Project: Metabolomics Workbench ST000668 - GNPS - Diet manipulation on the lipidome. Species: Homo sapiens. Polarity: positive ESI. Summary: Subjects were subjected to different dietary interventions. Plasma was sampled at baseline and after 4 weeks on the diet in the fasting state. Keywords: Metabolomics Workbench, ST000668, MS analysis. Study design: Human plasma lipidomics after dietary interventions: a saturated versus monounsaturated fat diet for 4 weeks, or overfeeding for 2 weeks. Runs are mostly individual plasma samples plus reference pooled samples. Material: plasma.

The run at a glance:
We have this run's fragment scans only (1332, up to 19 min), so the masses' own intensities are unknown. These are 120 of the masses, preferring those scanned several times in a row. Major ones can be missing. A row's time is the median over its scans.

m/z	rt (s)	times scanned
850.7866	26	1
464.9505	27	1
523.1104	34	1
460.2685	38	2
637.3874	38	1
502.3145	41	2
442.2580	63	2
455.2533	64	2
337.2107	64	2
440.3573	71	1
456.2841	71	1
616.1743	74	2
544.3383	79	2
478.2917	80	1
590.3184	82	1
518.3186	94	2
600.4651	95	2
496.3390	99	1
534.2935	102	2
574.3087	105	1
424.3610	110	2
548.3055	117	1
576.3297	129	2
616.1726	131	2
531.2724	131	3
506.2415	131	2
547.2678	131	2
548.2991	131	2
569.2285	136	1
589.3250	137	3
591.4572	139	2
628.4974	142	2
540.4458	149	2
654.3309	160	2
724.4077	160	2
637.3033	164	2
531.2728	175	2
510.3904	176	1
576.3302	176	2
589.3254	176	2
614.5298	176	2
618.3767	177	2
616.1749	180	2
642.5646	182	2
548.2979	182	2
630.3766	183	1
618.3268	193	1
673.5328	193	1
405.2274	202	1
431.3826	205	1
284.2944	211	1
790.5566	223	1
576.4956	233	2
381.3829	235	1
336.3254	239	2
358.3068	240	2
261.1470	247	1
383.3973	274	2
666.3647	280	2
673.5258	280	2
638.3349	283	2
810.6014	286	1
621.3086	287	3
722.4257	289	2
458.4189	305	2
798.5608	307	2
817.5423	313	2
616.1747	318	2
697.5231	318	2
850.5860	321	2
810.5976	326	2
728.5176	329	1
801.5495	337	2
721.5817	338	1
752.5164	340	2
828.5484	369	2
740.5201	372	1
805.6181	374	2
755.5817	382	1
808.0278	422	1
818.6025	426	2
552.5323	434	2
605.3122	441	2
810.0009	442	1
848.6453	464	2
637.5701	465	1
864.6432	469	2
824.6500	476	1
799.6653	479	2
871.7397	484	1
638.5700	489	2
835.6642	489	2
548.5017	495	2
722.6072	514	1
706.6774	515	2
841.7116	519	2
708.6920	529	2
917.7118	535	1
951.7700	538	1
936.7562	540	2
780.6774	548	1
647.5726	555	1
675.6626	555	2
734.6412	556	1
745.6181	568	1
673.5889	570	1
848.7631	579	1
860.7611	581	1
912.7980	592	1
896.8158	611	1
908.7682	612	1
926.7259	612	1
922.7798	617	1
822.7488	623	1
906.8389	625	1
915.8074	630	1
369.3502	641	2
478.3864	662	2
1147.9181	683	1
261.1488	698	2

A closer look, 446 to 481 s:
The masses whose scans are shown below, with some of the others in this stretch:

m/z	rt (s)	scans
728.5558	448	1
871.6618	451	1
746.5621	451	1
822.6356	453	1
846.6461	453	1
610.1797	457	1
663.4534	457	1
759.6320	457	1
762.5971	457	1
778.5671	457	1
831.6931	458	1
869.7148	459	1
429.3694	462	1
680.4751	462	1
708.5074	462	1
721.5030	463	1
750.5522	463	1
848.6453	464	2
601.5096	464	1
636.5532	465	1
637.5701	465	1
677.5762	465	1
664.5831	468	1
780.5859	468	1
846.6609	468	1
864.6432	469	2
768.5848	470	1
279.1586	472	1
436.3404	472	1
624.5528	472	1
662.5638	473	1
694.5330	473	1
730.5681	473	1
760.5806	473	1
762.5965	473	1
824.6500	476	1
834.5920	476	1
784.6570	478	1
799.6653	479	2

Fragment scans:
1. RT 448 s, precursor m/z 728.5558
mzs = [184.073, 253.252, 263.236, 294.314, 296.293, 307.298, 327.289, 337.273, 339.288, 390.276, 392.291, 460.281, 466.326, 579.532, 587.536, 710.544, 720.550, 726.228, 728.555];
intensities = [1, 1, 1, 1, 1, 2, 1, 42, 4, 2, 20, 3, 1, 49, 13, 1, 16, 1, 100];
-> A weak lead: PE O-36:3, C41H78NO7P, [M+H]+. Confidence 0.50.
Annotated peaks: 728.555 C41H79NO7P+ precursor | 587.536 C39H71O3+ | 579.532 C37H71O4+ | 460.281 C23H43NO6P+ | 392.291 C20H43NO4P+ | 339.288 C21H39O3+ | 337.273 C21H37O3+

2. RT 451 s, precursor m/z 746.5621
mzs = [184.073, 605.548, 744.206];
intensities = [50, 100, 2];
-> Ion formula probably C41H81NO8P+. Confidence 0.82.
Annotated peaks: 605.548 C39H73O4+ | 184.073 C5H15NO4P+

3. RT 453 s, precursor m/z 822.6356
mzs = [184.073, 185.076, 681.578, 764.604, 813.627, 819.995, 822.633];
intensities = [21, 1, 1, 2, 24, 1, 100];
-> [M+H]+ of PC O-40:5, C48H88NO7P (rule-based lipid annotation).
Annotated peaks: 822.633 C48H89NO7P+ precursor | 184.073 C5H15NO4P+

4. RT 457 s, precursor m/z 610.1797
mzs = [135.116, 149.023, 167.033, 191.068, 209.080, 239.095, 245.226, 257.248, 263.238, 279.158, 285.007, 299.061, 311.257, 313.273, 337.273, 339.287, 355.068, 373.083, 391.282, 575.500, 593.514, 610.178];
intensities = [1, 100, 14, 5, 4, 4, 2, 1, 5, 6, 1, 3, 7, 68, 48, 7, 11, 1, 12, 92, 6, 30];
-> Reads as siloxane background ion. This scan alone may not settle the call. Confidence 0.93.

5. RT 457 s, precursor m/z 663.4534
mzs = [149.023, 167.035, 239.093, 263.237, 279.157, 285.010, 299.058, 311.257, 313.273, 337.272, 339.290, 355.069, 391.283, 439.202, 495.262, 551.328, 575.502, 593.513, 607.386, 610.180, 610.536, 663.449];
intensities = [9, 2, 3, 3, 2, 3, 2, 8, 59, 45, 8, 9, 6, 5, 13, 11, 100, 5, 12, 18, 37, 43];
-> Composition C42H64O4P+; not identified further.

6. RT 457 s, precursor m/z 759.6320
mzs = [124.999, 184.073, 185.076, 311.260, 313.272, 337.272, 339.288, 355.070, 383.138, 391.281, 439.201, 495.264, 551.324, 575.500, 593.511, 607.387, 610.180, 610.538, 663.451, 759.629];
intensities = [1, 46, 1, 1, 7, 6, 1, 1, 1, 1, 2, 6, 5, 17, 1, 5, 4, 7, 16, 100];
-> Level 3: SM 38:1;O2 | C43H87N2O6P | [M+H]+.
Annotated peaks: 759.629 C43H88N2O6P+ precursor | 337.272 C21H37O3+ | 313.272 C19H37O3+ | 184.073 C5H15NO4P+

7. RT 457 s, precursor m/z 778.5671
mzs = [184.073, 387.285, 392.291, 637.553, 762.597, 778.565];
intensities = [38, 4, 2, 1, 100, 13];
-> Ion formula probably C45H81NO7P+. Some main peaks are unassigned, so the spectrum may be mixed.

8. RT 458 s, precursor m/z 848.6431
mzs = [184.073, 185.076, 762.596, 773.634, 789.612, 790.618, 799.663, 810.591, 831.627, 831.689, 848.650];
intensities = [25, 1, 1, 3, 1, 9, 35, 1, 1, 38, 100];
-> Ion formula probably C50H91NO7P+. This scan alone may not settle the call.

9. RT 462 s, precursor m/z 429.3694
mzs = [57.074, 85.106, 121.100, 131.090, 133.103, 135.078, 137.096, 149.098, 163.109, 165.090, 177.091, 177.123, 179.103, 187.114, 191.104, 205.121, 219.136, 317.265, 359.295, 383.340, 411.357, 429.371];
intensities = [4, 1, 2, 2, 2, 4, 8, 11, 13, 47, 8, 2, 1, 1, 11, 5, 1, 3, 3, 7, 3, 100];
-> Candidate ion formulas, none certain: C29H49O2+, score 0.90. If C29H49O2+: assigned product ions: 359.295 C24H39O2+, 205.121 C13H17O2+, 177.091 C11H13O2+, 165.090 C10H13O2+, 137.096 C9H13O+.

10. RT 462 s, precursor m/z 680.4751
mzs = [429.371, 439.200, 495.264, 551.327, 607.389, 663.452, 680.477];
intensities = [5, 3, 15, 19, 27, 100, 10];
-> Likely Tris(2,4-di-tert-butylphenyl)phosphate, CC(C)(C)c1ccc(OP(=O)(Oc2ccc(C(C)(C)C)cc2C(C)(C)C)Oc2ccc(C(C)(C)C)cc2C(C)(C)C)c(C(C)(C)C)c1 (C42H63O4P, [M+NH4]+). Confidence 0.73.
Annotated peaks: 680.477 C42H67NO4P+ precursor | 663.452 C42H64O4P+ (loss of NH3) | 607.389 C38H56O4P+ (loss of C4H11N) | 551.327 C34H48O4P+ | 495.264 C30H40O4P+
Chance of each structure for C42H63O4P [M+NH4]+: Tris(2,4-di-tert-butylphenyl)phosphate, CC(C)(C)c1ccc(OP(=O)(Oc2ccc(C(C)(C)C)cc2C(C)(C)C)Oc2ccc(C(C)(C)C)cc2C(C)(C)C)c(C(C)(C)C)c1 (0.73) | tris(3,5-ditert-butylphenyl) phosphate, CC(C)(C)c1cc(OP(=O)(Oc2cc(C(C)(C)C)cc(C(C)(C)C)c2)Oc2cc(C(C)(C)C)cc(C(C)(C)C)c2)cc(C(C)(C)C)c1 (0.04) | none of these (0.23)

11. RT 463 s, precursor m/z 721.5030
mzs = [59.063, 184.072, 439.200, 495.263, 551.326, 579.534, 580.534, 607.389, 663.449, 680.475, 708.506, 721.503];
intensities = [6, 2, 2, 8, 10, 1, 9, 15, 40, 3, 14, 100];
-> Ion formula probably C44H70N2O4P+. Another ion of the same compound would help confirm this. Confidence 0.88.
Annotated peaks: 721.503 C44H70N2O4P+ precursor | 680.475 C42H67NO4P+ (loss of C2H3N) | 663.449 C42H64O4P+ (loss of C2H6N2) | 607.389 C38H56O4P+ | 551.326 C34H48O4P+ | 495.263 C30H40O4P+ | 439.200 C26H32O4P+ | 184.072 C5H15NO4P+

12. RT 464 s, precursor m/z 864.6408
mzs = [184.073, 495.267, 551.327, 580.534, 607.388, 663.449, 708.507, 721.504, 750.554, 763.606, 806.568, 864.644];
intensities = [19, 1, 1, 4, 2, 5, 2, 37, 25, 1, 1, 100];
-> Fragments are those of a phosphatidylcholine. Mass fits PC 42:5, C50H90NO8P, as [M+H]+. Sum composition; the individual chains are not resolved.
Annotated peaks: 864.644 C50H91NO8P+ precursor | 721.504 C41H72NO7P+• | 184.073 C5H15NO4P+

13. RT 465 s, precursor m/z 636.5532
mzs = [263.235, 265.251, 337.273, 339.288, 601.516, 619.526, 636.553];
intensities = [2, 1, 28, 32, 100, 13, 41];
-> Fragments are those of a diacylglycerol. Mass fits DG 18:1_18:2, C39H70O5, as [M+NH4]+. Double-bond positions are not determined.
Annotated peaks: 636.553 C39H74NO5+ precursor | 619.526 C39H71O5+ (loss of NH3) | 601.516 C39H69O4+ (loss of H2O + NH3) | 339.288 C21H39O3+ | 337.273 C21H37O3+

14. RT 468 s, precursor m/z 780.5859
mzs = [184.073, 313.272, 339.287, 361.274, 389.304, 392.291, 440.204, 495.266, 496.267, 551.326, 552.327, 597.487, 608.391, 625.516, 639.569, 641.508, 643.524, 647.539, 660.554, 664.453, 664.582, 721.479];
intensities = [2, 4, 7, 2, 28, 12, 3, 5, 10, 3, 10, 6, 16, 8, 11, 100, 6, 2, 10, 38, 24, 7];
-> Ion formula probably C45H83NO7P+.

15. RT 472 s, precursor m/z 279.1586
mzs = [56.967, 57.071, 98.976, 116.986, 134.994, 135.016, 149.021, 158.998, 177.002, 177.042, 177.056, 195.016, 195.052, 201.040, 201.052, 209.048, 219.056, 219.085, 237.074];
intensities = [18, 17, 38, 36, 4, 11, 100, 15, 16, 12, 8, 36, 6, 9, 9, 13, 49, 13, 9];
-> Composition C16H23O4+; not identified further. Some main peaks are unassigned, so the spectrum may be mixed.

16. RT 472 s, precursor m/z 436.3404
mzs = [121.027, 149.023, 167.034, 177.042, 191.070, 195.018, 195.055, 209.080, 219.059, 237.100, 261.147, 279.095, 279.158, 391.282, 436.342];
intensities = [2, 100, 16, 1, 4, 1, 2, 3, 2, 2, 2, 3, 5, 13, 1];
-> Likely formula C26H42O4 ([M+NH4]+, ion C26H46NO4+). Confidence 0.88. Class: Benzene and substituted derivatives. This scan alone may not settle the call.
Annotated peaks: 436.342 C26H46NO4+ precursor | 391.282 C24H39O4+ (loss of C2H7N) | 279.158 C16H23O4+ | 191.070 C11H11O3+ | 167.034 C8H7O4+ | 149.023 C8H5O3+

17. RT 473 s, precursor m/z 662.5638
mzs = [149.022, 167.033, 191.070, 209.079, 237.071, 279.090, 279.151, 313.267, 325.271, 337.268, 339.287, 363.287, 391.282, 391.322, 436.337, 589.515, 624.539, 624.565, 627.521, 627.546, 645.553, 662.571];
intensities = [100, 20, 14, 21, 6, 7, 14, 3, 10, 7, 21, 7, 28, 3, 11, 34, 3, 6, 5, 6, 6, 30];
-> Ion formula probably C41H76NO5+.
Annotated peaks: 662.571 C41H76NO5+ precursor | 589.515 C38H69O4+ (loss of C3H7NO) | 391.282 C24H39O4+ | 363.287 C23H39O3+ | 339.287 C21H39O3+ | 325.271 C20H37O3+ | 191.070 C11H11O3+ | 167.033 C8H7O4+ | 149.022 C8H5O3+

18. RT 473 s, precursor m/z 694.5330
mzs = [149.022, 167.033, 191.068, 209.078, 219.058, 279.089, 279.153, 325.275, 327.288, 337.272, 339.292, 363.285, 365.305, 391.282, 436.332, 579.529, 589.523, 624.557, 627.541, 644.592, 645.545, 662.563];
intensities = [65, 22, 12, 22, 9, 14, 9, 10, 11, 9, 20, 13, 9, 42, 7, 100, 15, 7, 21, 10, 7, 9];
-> Ion formula probably C37H77NO8P+.

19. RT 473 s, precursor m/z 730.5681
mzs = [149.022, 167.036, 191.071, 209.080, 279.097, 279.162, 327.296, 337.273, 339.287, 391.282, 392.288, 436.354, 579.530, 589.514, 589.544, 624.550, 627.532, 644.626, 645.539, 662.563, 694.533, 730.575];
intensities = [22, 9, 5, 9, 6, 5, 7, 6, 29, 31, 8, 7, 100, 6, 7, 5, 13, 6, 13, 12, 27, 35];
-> Ion formula probably C41H81NO7P+. Confidence 0.58.
Annotated peaks: 730.575 C41H81NO7P+ precursor | 627.532 C41H71O4+ | 624.550 C38H75NO3P+ | 589.514 C38H69O4+ | 436.354 C23H51NO4P+ | 391.282 C24H39O4+ | 339.287 C21H39O3+ | 337.273 C21H37O3+ | 279.097 C11H20O6P+ | 209.080 C11H13O4+ | 191.071 C11H11O3+ | 149.022 C8H5O3+

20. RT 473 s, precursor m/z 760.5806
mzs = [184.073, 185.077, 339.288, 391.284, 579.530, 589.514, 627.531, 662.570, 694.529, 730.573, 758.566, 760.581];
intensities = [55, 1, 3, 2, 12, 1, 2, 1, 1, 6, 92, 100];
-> PC 34:1, C42H82NO8P, [M+H]+; phosphatidylcholine by its class-specific fragments.
Annotated peaks: 760.581 C42H83NO8P+ precursor | 730.573 C41H81NO7P+ (loss of CH2O) | 184.073 C5H15NO4P+

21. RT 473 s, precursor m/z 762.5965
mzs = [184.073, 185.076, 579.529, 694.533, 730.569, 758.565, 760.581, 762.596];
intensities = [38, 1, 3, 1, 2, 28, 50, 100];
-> [M+H]+ of PC 34:0, C42H84NO8P (rule-based lipid annotation).
Annotated peaks: 762.596 C42H85NO8P+ precursor | 184.073 C5H15NO4P+

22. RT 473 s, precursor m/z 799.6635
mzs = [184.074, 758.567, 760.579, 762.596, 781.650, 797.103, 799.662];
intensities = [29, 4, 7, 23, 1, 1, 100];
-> Level 3: SM 41:2;O2 | C46H91N2O6P | [M+H]+. Sum composition; the individual chains are not resolved.
Annotated peaks: 799.662 C46H92N2O6P+ precursor | 184.074 C5H15NO4P+

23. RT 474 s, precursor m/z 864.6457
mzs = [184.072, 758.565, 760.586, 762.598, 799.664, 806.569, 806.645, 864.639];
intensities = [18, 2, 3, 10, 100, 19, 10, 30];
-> Composition C50H91NO8P+; not identified further. This scan alone may not settle the call.

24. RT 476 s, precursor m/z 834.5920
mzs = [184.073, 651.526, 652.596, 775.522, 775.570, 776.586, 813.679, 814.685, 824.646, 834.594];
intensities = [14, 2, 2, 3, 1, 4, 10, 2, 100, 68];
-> Composition C48H85NO8P+; not identified further. Some main peaks are unassigned, so the spectrum may be mixed.

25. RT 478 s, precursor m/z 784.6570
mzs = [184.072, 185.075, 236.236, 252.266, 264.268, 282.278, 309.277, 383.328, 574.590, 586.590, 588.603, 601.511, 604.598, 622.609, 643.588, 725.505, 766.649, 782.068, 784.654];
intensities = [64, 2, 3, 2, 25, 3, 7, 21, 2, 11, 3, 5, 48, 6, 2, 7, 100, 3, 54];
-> Precursor loses H2O to 766.649, C6H12O6 to 604.598.

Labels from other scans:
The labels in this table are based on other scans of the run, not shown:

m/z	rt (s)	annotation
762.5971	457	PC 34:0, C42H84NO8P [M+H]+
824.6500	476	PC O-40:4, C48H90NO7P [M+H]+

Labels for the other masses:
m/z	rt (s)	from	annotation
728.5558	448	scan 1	tentatively PE O-36:3, C41H78NO7P [M+H]+
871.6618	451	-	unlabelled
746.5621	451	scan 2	tentatively C41H81NO8P+
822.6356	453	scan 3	PC O-40:5, C48H88NO7P [M+H]+
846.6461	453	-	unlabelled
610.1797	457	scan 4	probably a siloxane background ion
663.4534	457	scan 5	probably C42H64O4P+
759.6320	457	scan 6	SM 38:1;O2, C43H87N2O6P [M+H]+
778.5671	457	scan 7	tentatively C45H81NO7P+ (the spectrum may be mixed)
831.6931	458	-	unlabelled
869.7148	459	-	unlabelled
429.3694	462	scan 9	unlabelled
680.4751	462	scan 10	likely Tris(2,4-di-tert-butylphenyl)phosphate, C42H63O4P [M+NH4]+, usually a lab contaminant
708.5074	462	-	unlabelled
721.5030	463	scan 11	tentatively C44H70N2O4P+
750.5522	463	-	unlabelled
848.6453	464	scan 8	tentatively C50H91NO7P+
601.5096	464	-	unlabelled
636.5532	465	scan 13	DG 18:1_18:2, C39H70O5 [M+NH4]+
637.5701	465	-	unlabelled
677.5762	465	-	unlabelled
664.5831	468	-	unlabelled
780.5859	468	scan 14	tentatively C45H83NO7P+
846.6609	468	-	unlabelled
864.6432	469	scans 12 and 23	PC 42:5, C50H90NO8P [M+H]+
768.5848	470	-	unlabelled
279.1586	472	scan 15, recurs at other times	probably C16H23O4+ (the spectrum may be mixed) (perhaps background, or a peak's tail)
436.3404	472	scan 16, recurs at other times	probably C26H42O4 [M+NH4]+ (perhaps background, or a peak's tail)
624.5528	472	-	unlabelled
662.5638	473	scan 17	tentatively C41H76NO5+
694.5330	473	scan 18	tentatively C37H77NO8P+
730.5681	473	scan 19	tentatively C41H81NO7P+
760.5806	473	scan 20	PC 34:1, C42H82NO8P [M+H]+
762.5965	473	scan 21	PC 34:0, C42H84NO8P [M+H]+
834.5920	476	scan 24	probably C48H85NO8P+ (the spectrum may be mixed)
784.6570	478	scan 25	unlabelled
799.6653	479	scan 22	SM 41:2;O2, C46H91N2O6P [M+H]+